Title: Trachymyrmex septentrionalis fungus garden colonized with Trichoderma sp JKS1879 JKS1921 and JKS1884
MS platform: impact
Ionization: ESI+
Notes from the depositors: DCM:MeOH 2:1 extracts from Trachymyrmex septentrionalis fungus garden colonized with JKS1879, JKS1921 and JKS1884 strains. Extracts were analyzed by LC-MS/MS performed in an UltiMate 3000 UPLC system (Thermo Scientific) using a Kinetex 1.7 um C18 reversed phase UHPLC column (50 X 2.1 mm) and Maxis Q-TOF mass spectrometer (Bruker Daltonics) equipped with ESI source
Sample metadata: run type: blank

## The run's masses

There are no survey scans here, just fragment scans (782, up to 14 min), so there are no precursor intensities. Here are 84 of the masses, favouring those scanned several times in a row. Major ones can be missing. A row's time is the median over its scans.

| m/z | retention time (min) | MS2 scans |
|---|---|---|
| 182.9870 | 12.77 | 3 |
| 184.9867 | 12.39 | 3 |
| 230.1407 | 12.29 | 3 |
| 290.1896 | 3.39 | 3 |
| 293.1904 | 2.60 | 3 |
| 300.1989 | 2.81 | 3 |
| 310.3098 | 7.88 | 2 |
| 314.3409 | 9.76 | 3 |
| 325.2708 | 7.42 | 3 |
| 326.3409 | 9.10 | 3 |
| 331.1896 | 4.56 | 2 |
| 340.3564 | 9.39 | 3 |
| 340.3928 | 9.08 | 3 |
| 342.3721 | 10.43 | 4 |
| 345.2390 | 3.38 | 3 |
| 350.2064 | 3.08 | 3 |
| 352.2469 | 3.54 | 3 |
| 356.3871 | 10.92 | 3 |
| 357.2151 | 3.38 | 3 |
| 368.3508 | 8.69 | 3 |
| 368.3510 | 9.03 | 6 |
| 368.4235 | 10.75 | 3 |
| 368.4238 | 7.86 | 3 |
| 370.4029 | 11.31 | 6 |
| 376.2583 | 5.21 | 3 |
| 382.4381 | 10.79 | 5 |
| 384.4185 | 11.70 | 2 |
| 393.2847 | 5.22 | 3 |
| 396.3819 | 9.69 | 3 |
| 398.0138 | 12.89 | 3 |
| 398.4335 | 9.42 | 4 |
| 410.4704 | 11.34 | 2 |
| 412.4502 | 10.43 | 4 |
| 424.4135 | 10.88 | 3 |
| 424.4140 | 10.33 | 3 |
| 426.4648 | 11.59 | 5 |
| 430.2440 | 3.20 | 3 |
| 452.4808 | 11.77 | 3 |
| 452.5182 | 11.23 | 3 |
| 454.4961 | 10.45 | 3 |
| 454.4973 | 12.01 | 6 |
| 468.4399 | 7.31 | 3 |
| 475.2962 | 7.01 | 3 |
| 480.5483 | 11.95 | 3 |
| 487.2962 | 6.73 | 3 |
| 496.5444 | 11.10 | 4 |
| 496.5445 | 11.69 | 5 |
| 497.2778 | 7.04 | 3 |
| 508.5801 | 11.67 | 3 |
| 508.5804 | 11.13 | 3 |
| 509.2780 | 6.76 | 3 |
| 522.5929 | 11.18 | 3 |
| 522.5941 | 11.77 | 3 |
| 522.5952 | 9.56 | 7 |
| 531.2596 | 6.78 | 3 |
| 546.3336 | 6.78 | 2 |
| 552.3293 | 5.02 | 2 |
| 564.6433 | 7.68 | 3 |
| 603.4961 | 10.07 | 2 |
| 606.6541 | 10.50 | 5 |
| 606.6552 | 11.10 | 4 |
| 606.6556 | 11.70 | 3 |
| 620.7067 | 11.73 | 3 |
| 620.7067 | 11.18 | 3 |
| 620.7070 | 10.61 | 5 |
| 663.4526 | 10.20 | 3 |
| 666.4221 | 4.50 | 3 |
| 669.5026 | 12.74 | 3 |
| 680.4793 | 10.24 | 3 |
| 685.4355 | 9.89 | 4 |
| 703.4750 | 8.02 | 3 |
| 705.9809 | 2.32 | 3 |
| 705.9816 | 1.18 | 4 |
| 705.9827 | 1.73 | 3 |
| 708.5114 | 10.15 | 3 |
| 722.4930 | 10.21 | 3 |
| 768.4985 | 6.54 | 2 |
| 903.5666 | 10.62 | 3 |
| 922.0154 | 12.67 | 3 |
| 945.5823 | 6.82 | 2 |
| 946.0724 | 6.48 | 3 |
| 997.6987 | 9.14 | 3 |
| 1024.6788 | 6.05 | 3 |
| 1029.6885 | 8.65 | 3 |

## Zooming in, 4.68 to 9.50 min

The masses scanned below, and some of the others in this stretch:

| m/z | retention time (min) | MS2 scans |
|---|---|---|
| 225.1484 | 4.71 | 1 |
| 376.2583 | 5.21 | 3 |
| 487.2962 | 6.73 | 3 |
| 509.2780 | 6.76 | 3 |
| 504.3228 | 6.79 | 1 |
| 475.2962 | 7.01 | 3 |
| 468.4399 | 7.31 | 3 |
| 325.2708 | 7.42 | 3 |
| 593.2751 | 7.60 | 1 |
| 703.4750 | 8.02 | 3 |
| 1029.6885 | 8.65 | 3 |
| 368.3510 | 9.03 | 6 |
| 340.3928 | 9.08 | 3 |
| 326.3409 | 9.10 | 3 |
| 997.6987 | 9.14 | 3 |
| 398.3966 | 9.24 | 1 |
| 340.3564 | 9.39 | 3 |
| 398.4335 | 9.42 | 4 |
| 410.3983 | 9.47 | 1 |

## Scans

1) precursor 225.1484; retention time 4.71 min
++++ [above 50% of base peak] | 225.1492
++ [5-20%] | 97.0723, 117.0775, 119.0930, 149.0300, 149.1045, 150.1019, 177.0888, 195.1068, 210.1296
Tentative composition C13H21O3+. The call may need more than this one scan.

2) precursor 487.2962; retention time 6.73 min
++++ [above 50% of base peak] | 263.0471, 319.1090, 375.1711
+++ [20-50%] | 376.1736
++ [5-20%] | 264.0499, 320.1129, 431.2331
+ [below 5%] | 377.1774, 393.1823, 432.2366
[M+H]+ of C29H43O4P; best candidate, uncertain: CC(C)(C)c1cc2c(c(C(C)(C)C)c1)OP(=O)(O)Oc1c(cc(C(C)(C)C)cc1C(C)(C)C)C2. Estimated probability 0.53. Class: Organic phosphoric acids and derivatives.
Candidates for C29H43O4P [M+H]+, with the chance of each:
  CC(C)(C)c1cc2c(c(C(C)(C)C)c1)OP(=O)(O)Oc1c(cc(C(C)(C)C)cc1C(C)(C)C)C2 0.53
  CC(C)(C)c1ccc2c(C(C)(C)C)c1Cc1c(C(C)(C)C)ccc(c1C(C)(C)C)OP(=O)(O)O2 0.04
  COP1(=O)Oc2c(cc(C(C)(C)C)cc2C(C)(C)C)-c2cc(C(C)(C)C)cc(C(C)(C)C)c2O1 0.04
  CC(C)(C)c1cc2c(c(C(C)(C)C)c1)Cc1c(cc(C(C)(C)C)cc1C(C)(C)C)OP(=O)(O)O2 0.04
  something else 0.35
Peak formulas, by exact mass:
  263.0471 C13H12O4P+
  319.1090 C17H20O4P+
  375.1711 C21H28O4P+

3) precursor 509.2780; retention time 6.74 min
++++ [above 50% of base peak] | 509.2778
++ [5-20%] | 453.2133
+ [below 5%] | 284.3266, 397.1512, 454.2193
Appears at about the same time as scan 2, and together they fit one molecule, C29H43O4P, as [M+H]+ there and [M+Na]+ here. The ion is then C29H43NaO4P+.

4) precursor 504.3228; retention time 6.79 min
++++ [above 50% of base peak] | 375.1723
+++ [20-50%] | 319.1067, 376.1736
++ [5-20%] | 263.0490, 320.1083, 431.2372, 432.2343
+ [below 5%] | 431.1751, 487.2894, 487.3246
Comes out with scan 2, and together they fit one molecule, C29H43O4P, as [M+H]+ there and [M+NH4]+ here. [M+NH4]+ of C29H43O4P; best candidate, uncertain: CC(C)(C)c1cc2c(c(C(C)(C)C)c1)OP(=O)(O)Oc1c(cc(C(C)(C)C)cc1C(C)(C)C)C2. Estimated probability 0.59.
Candidates for C29H43O4P [M+NH4]+, with the chance of each:
  CC(C)(C)c1cc2c(c(C(C)(C)C)c1)OP(=O)(O)Oc1c(cc(C(C)(C)C)cc1C(C)(C)C)C2 0.59
  something else 0.41
Peak formulas, by exact mass:
  375.1723 C21H28O4P+
  431.2372 C25H36O4P+ (loss of C4H11N)
  432.2343 C24H35NO4P+ (loss of C5H12)

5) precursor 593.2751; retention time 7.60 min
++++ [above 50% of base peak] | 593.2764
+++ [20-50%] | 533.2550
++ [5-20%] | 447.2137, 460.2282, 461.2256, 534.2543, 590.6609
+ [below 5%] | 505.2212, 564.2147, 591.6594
Tentative composition C35H37N4O5+. Estimated probability 0.60.
Peak formulas, by exact mass:
  461.2256 C31H29N2O2+
  505.2212 C35H27N3O+•
  533.2550 C33H33N4O3+ (loss of C2H4O2)
  534.2543 C34H34N2O4+•
  593.2764 C35H37N4O5+ (precursor)

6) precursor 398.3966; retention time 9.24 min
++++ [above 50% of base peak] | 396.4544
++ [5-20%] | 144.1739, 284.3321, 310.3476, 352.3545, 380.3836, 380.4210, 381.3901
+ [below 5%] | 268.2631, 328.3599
Tentative composition C25H52NO2+. This scan alone may not settle the call. Much of the strong signal is not assigned to this ion.

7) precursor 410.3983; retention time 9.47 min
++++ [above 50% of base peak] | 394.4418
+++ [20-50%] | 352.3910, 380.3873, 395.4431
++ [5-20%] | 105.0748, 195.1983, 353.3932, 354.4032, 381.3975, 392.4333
Tentative composition C26H52NO2+. Much of the strong signal is not assigned to this ion.

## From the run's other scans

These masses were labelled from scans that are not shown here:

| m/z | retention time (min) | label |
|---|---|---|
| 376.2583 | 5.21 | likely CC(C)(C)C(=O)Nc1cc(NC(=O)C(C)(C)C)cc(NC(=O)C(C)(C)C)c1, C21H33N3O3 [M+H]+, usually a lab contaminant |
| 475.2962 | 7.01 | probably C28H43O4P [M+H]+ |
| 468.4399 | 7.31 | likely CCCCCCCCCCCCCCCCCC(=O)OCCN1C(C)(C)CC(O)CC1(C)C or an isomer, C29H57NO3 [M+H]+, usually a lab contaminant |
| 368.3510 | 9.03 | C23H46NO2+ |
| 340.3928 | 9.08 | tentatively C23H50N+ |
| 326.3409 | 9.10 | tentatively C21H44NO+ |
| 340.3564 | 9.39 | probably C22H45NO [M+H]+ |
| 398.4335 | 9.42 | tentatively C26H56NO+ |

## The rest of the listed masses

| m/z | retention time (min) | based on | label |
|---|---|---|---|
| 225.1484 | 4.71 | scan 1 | tentatively C13H21O3+ |
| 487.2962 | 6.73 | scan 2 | tentatively CC(C)(C)c1cc2c(c(C(C)(C)C)c1)OP(=O)(O)Oc1c(cc(C(C)(C)C)cc1C(C)(C)C)C2, C29H43O4P [M+H]+, usually a lab contaminant |
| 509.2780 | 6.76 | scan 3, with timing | probably [M+Na]+ of the molecule that gives 487.2962 (C29H43O4P), usually a lab contaminant |
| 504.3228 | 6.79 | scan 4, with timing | probably [M+NH4]+ of the molecule that gives 487.2962 (C29H43O4P), usually a lab contaminant |
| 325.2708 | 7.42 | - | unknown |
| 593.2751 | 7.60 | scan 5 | tentatively C35H37N4O5+ |
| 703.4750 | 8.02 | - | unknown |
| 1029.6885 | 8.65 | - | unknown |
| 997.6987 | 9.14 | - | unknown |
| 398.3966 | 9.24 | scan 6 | tentatively C25H52NO2+ (the spectrum may be mixed) |
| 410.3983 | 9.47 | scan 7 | tentatively C26H52NO2+ (the spectrum may be mixed) |

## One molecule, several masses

- At 6.73 min, 3 masses probably come from one molecule, tentatively CC(C)(C)c1cc2c(c(C(C)(C)C)c1)OP(=O)(O)Oc1c(cc(C(C)(C)C)cc1C(C)(C)C)C2 (C29H43O4P), usually a lab contaminant: 487.2962 [M+H]+, 509.2780 [M+Na]+ and 504.3228 [M+NH4]+.